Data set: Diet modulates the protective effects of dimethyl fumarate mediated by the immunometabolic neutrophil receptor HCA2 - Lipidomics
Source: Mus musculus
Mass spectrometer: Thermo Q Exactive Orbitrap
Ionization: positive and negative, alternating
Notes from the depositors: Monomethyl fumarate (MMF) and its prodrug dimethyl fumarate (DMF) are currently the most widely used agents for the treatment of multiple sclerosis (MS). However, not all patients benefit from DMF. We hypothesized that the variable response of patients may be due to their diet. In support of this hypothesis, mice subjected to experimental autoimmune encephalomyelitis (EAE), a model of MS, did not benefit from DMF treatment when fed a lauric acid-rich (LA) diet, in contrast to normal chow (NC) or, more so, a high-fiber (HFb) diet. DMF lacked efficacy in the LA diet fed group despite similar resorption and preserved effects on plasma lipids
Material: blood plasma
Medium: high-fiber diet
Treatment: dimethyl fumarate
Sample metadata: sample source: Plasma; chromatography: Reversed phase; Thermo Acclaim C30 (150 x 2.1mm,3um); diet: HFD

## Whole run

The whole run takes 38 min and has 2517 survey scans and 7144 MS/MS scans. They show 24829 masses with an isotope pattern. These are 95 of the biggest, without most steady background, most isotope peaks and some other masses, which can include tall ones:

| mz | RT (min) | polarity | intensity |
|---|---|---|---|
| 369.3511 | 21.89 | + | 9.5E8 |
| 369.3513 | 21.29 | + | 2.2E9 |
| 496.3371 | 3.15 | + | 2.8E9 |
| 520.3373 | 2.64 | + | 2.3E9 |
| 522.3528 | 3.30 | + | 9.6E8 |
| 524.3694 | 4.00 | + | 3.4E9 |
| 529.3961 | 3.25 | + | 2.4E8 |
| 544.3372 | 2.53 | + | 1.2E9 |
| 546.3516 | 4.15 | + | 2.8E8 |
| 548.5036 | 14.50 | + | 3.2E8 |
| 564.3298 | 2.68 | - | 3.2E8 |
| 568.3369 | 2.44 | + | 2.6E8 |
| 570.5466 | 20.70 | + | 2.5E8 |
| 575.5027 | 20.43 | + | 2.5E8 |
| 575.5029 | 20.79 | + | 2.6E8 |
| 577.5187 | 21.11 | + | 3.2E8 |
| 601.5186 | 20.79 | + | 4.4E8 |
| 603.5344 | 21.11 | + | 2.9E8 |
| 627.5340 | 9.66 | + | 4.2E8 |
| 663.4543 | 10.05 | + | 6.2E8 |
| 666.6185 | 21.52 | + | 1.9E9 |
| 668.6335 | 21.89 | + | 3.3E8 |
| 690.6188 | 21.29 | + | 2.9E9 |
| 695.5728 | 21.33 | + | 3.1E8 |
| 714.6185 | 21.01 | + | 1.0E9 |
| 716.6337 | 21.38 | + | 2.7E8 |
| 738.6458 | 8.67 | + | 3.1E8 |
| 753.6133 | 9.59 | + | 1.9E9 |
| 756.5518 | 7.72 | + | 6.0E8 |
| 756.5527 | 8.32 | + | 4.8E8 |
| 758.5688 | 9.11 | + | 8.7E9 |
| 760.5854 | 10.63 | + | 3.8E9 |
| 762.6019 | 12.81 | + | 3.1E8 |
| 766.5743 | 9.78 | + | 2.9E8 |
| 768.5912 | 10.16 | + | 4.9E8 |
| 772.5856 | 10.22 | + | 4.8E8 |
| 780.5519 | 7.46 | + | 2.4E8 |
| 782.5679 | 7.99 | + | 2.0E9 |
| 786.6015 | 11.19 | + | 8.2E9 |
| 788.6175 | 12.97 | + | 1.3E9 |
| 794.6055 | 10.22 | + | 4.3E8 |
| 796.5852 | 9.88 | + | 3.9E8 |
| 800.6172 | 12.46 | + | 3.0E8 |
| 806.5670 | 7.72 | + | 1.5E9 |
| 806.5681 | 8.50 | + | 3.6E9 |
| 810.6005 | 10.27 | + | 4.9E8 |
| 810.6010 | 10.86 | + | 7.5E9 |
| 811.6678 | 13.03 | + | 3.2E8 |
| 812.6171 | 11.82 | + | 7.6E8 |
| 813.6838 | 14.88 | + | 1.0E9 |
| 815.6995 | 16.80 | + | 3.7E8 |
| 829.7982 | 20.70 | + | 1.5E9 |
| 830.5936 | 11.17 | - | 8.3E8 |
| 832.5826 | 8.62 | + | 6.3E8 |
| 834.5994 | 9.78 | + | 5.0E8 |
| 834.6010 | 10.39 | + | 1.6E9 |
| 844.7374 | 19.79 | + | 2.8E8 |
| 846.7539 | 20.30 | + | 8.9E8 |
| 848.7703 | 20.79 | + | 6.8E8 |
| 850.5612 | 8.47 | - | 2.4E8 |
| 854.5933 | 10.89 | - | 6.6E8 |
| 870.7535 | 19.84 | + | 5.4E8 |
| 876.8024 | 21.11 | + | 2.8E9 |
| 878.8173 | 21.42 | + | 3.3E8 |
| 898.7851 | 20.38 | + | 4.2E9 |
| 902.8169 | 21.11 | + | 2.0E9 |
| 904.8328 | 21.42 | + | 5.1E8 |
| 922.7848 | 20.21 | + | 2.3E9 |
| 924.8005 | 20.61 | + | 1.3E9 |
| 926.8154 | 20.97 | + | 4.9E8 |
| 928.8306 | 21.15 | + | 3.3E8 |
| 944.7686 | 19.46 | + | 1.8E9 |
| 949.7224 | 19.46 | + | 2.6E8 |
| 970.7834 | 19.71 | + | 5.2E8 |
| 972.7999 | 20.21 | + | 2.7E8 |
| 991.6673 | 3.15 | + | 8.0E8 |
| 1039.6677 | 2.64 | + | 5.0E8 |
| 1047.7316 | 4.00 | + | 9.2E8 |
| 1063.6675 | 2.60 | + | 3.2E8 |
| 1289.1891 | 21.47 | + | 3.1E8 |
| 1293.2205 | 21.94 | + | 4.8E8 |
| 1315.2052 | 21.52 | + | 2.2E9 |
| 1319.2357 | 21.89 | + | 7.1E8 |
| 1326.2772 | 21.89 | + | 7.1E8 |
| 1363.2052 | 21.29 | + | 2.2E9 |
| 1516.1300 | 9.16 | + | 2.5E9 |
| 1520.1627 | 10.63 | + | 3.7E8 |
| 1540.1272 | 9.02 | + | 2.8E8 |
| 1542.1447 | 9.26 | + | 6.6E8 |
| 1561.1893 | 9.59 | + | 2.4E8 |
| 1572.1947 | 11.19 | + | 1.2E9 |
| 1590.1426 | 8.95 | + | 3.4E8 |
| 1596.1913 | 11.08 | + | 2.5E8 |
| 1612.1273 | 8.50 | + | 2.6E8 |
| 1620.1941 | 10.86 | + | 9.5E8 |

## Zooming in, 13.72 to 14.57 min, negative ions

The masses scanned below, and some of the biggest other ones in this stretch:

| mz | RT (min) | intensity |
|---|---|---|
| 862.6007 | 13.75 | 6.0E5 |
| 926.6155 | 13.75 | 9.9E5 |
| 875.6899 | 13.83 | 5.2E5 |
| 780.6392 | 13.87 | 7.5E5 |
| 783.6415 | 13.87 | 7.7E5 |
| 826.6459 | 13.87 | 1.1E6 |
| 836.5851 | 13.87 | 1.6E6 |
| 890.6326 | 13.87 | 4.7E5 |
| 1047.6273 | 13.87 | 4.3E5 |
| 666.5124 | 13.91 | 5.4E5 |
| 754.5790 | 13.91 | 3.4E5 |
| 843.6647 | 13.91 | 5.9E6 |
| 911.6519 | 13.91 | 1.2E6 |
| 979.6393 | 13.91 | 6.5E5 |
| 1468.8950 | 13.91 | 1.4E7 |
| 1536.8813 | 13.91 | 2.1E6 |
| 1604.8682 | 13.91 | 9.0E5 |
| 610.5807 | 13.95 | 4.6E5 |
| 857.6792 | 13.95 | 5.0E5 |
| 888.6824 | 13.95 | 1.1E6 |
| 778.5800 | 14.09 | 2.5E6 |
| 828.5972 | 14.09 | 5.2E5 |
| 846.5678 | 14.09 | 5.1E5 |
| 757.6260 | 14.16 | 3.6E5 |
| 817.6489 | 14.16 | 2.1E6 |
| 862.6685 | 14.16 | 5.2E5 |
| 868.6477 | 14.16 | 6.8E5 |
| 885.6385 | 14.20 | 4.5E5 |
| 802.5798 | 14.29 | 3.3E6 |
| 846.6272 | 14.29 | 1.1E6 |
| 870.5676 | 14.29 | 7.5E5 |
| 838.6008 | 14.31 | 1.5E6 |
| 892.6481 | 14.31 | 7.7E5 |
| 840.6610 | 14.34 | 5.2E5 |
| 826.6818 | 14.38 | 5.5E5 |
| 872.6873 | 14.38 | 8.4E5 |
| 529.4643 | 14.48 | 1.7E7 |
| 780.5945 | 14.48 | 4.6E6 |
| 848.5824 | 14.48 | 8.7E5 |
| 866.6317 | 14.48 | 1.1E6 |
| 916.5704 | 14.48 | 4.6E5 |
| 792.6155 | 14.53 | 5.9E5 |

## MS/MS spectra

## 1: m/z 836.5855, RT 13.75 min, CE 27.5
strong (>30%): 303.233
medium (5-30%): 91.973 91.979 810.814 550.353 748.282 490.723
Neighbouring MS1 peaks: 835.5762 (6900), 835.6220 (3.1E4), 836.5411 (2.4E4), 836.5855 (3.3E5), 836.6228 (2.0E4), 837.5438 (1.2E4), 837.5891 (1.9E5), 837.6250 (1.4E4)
Likely formula C46H82NO7P ([M+HCOO]-, ion C47H83NO9P-). Class: Glycerophospholipids. A better scan would help confirm this.
Annotated peaks:
  303.233 C20H31O2-
  550.353 C27H53NO8P-

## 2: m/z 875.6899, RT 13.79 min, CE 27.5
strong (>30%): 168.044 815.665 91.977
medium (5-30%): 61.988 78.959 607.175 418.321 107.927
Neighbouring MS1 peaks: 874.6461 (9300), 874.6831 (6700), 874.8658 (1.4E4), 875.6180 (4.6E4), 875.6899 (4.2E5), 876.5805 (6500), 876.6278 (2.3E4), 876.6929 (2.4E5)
Ion formula probably C48H96N2O9P-.
Annotated peaks:
  78.959 O3P-
  168.044 C4H11NO4P-
  418.321 C22H44NO6-
  815.665 C46H92N2O7P- (loss of C2H4O2)

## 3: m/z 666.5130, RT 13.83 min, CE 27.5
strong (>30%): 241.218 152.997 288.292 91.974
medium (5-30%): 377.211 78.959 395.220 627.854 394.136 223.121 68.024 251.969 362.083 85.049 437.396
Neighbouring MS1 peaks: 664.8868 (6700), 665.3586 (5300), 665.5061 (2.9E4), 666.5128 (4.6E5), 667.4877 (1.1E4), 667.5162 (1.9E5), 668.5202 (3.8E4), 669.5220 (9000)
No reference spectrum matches. Candidate ion formulas, none certain: C35H73NO8P-, score 0.29.

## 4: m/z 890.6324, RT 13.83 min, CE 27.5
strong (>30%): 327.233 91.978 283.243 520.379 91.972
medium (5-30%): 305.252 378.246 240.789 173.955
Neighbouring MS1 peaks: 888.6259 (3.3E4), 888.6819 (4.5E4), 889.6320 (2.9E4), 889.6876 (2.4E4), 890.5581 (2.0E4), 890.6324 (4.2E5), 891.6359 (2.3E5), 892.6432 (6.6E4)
A weak lead: PC O-42:7, C50H88NO7P, [M+HCOO]-. A better scan would help confirm this.
Annotated peaks:
  283.243 C21H31-
  378.246 C25H32NO2-

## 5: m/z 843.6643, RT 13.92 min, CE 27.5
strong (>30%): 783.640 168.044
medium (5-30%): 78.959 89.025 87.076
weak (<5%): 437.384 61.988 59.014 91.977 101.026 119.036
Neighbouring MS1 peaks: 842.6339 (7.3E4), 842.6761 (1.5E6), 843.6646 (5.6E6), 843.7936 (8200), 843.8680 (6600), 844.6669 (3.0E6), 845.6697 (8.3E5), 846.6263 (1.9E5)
Fragments are those of a sphingomyelin. Mass fits SM 41:2;O2, C46H91N2O6P, as [M+HCOO]-.
Annotated peaks:
  59.014 C2H3O2-
  78.959 O3P-
  89.025 C3H5O3-
  168.044 C4H11NO4P-
  783.640 C45H88N2O6P- (loss of C2H4O2)

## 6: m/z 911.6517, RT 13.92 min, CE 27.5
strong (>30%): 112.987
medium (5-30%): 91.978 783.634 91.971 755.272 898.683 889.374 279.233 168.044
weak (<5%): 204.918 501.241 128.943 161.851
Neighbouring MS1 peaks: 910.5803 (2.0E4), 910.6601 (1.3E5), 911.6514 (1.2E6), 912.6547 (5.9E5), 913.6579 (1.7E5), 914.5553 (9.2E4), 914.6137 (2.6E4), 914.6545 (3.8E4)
Elutes with scan 5, and together they fit one molecule, C46H91N2O6P, as [M+HCOO]- there and [M+HCOO+HCOONa]- here. The ion is then C48H93N2NaO10P-.

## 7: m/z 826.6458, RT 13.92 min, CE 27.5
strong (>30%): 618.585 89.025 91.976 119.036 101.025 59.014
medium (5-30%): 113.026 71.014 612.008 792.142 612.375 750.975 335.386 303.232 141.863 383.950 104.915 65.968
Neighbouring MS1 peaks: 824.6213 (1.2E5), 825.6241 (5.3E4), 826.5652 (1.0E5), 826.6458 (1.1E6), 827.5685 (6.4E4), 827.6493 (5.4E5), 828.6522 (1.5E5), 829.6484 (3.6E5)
Ion formula probably C47H88NO10-. Another ion of the same compound would help confirm this.
Annotated peaks:
  59.014 C2H3O2-
  71.014 C3H3O2-
  89.025 C3H5O3-
  101.025 C4H5O3-
  113.026 C5H5O3-
  119.036 C4H7O4-
  303.232 C20H31O2-
  618.585 C40H76NO3-

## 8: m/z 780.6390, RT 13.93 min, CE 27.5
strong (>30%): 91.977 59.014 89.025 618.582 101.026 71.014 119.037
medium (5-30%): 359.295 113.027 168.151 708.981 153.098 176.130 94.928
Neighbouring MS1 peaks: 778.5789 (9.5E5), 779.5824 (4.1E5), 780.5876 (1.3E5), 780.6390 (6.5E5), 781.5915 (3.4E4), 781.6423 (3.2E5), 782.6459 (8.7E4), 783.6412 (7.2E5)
The ion is C46H86NO8-. Class: Sphingolipids.
Annotated peaks:
  59.014 C2H3O2-
  71.014 C3H3O2-
  89.025 C3H5O3-
  101.026 C4H5O3-
  119.037 C4H7O4-
  176.130 C8H18NO3-
  359.295 C24H39O2-
  618.582 C40H76NO3-

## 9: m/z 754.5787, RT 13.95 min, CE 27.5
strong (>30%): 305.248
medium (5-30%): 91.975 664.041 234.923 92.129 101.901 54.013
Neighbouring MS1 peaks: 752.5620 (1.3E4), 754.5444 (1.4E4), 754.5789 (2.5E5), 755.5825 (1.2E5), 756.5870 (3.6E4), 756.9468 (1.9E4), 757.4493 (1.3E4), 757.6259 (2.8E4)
Likely formula C43H82NO7P ([M-H]-, ion C43H81NO7P-). A better scan would help confirm this.
Annotated peaks:
  305.248 C20H33O2-

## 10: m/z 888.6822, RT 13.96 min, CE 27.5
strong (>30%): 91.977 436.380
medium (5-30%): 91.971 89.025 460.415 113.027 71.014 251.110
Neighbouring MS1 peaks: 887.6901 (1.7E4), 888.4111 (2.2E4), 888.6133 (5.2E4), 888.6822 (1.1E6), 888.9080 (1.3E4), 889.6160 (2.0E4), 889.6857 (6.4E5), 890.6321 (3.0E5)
Ion formula probably C49H94NO12-. A better scan would help confirm this.
Annotated peaks:
  71.014 C3H3O2-
  89.025 C3H5O3-
  251.110 C17H15O2-
  436.380 C27H50NO3-

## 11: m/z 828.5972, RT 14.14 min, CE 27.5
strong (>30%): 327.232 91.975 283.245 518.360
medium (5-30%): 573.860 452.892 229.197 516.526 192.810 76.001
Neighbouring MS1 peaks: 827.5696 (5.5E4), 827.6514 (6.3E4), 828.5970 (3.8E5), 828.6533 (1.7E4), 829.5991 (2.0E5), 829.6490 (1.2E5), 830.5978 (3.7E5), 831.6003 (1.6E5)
Likely formula C49H84NO7P ([M-H]-, ion C49H83NO7P-). Class: Glycerophospholipids. A better scan would help confirm this.
Annotated peaks:
  229.197 C17H25-
  283.245 C21H31-
  518.360 C27H53NO6P-

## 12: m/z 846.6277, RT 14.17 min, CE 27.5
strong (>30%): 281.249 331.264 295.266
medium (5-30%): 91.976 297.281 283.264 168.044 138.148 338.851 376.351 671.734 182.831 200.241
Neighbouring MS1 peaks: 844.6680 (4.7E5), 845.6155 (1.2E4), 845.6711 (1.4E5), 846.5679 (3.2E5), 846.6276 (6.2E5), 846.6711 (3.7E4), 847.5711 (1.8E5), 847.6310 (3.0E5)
Likely formula C45H88NO8P ([M+HCOO]-, ion C46H89NO10P-). Class: Glycerophospholipids. A better scan would help confirm this.
Annotated peaks:
  168.044 C4H11NO4P-
  281.249 C18H33O2-
  283.264 C18H35O2-
  295.266 C19H35O2-
  297.281 C19H37O2-
  331.264 C22H35O2-

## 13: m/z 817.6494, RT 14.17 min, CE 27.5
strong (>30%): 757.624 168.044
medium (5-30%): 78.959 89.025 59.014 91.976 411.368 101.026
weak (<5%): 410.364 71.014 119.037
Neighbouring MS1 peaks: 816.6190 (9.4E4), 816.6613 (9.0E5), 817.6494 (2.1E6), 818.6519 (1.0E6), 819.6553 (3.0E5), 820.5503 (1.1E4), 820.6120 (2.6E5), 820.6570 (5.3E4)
Probably SM 39:1;O2, C44H89N2O6P, as [M+HCOO]-.
Annotated peaks:
  59.014 C2H3O2-
  71.014 C3H3O2-
  78.959 O3P-
  89.025 C3H5O3-
  101.026 C4H5O3-
  168.044 C4H11NO4P-
  410.364 C25H48NO3-
  411.368 C29H47O-
  757.624 C43H86N2O6P- (loss of C2H4O2)

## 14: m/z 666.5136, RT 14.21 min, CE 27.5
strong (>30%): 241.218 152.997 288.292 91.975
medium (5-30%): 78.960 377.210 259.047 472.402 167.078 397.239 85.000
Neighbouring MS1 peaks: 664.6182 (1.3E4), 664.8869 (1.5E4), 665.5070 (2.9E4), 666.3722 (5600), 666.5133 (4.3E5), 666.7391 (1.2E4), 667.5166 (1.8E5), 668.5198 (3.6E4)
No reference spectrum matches. Candidate ion formulas, none certain: C35H73NO8P-, score 0.17.

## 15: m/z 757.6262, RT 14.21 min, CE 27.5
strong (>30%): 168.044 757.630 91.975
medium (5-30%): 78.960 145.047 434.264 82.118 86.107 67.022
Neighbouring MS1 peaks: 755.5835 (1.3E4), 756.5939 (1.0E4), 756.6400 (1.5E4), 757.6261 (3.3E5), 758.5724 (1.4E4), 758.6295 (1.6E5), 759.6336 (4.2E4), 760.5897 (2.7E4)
Elutes with scan 13, whose fragments include this mass, so it may be a piece formed before the scan. Going by this scan only: A weak lead: SM 38:1;O2, C43H87N2O6P, [M-H]-.

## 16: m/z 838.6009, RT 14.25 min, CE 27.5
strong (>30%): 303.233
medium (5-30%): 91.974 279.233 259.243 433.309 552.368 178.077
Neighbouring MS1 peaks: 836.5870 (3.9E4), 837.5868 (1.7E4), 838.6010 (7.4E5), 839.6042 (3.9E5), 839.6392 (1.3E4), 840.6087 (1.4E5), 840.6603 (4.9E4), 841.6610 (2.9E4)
Likely formula C46H84NO7P ([M+HCOO]-, ion C47H85NO9P-). Class: Glycerophospholipids.
Annotated peaks:
  259.243 C19H31-
  279.233 C18H31O2-
  303.233 C20H31O2-
  433.309 C23H46O5P-
  552.368 C27H55NO8P-

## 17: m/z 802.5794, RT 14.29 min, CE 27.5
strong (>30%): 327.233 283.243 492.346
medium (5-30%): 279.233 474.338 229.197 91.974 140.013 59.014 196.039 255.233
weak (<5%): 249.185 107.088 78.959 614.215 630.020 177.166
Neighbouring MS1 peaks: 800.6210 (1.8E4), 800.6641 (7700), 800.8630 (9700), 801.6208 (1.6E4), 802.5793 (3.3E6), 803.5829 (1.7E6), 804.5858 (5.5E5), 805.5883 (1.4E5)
The ion is C47H81NO7P-. Class: Glycerophospholipids.
Annotated peaks:
  59.014 C2H3O2-
  107.088 C8H11-
  196.039 C5H11NO5P-
  229.197 C17H25-
  249.185 C16H25O2-
  255.233 C16H31O2-
  279.233 C18H31O2-
  283.243 C21H31-
  474.338 C25H49NO5P-

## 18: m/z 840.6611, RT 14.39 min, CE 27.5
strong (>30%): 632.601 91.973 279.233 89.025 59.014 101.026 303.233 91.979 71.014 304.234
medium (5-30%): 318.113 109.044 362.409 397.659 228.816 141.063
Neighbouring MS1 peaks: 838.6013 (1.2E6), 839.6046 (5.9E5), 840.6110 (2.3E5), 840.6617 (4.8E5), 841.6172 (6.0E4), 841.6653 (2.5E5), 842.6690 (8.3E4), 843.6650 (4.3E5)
Ion formula probably C48H90NO10-.
Annotated peaks:
  59.014 C2H3O2-
  71.014 C3H3O2-
  89.025 C3H5O3-
  101.026 C4H5O3-
  279.233 C18H31O2-
  303.233 C20H31O2-
  632.601 C41H78NO3-

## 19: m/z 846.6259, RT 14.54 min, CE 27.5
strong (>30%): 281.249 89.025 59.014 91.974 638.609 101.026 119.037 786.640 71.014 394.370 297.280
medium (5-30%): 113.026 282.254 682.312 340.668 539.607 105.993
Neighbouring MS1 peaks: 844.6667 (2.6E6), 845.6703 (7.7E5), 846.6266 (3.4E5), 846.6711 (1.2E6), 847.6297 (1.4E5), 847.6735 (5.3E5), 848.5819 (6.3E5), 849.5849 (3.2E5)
Likely formula C45H88NO8P ([M+HCOO]-, ion C46H89NO10P-). Class: Glycerophospholipids. A better scan would help confirm this. The spectrum may be mixed.
Annotated peaks:
  59.014 C2H3O2-
  71.014 C3H3O2-
  89.025 C3H5O3-
  101.026 C4H5O3-
  113.026 C5H5O3-
  119.037 C4H7O4-
  281.249 C18H33O2-
  297.280 C19H37O2-
  394.370 C25H48NO2-

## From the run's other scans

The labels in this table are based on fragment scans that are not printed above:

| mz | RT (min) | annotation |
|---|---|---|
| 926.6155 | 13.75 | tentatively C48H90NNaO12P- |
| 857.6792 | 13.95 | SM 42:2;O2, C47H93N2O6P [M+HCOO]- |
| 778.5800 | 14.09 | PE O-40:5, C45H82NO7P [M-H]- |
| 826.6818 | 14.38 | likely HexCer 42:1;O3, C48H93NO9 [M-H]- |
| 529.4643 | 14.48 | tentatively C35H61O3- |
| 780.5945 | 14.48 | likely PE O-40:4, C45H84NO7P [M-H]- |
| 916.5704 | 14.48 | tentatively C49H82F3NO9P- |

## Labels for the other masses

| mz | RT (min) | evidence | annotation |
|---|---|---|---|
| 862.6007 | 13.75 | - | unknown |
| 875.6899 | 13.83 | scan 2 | tentatively C48H96N2O9P- |
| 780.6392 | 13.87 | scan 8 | C46H86NO8- |
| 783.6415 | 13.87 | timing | probably an in-source fragment of the molecule that gives 843.6647 (SM 41:2;O2) |
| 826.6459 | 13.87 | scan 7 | tentatively C47H88NO10- |
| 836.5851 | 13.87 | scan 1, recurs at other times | probably C46H82NO7P [M+HCOO]- (perhaps background, or a peak's tail) |
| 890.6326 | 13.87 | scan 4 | tentatively PC O-42:7, C50H88NO7P [M+HCOO]- |
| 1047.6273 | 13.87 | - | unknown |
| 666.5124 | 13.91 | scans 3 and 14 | unknown |
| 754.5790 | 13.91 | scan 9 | probably C43H82NO7P [M-H]- |
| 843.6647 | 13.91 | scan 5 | SM 41:2;O2, C46H91N2O6P [M+HCOO]- |
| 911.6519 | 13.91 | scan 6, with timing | probably [M+HCOO+HCOONa]- of the molecule that gives 843.6647 (SM 41:2;O2) |
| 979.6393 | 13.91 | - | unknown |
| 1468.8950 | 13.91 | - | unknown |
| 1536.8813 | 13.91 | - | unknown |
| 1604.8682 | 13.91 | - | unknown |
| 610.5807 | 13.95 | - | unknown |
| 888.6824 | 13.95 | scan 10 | tentatively C49H94NO12- |
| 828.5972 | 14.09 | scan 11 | probably C49H84NO7P [M-H]- |
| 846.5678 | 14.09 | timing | probably [M-H+HCOONa]- of the molecule that gives 778.5800 (PE O-40:5) |
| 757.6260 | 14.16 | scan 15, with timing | tentatively SM 38:1;O2, C43H87N2O6P [M-H]-, though it may just be an in-source fragment of the molecule that gives 817.6489 (likely SM 39:1;O2) |
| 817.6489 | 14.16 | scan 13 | likely SM 39:1;O2, C44H89N2O6P [M+HCOO]- |
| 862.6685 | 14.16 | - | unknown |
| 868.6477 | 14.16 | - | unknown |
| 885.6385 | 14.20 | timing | probably [M+HCOO+HCOONa]- of the molecule that gives 817.6489 (likely SM 39:1;O2) |
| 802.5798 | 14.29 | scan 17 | C47H81NO7P- |
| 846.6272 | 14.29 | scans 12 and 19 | probably C45H88NO8P [M+HCOO]- |
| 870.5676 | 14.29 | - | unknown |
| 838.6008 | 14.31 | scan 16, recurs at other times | probably C46H84NO7P [M+HCOO]- (perhaps background, or a peak's tail) |
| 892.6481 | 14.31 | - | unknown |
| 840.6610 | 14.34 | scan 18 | tentatively C48H90NO10- |
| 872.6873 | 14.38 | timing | probably [M+HCOO]- of the molecule that gives 826.6818 (likely HexCer 42:1;O3) |
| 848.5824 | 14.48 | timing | probably [M-H+HCOONa]- of the molecule that gives 780.5945 (likely PE O-40:4) |
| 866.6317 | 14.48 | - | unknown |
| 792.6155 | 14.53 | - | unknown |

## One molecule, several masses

- At 13.91 min, 3 masses probably come from one molecule, SM 41:2;O2 (C46H91N2O6P): 843.6647 [M+HCOO]-, 911.6519 [M+HCOO+HCOONa]- and 783.6415 fragment.
- At 14.09 min, 2 masses probably come from one molecule, PE O-40:5 (C45H82NO7P): 778.5800 [M-H]- and 846.5678 [M-H+HCOONa]-.
- At 14.16 min, 2 masses probably come from one molecule, likely SM 39:1;O2 (C44H89N2O6P): 817.6489 [M+HCOO]- and 885.6385 [M+HCOO+HCOONa]-.
- At 14.38 min, 2 masses probably come from one molecule, likely HexCer 42:1;O3 (C48H93NO9): 826.6818 [M-H]- and 872.6873 [M+HCOO]-.
- At 14.48 min, 2 masses probably come from one molecule, likely PE O-40:4 (C45H84NO7P): 780.5945 [M-H]- and 848.5824 [M-H+HCOONa]-.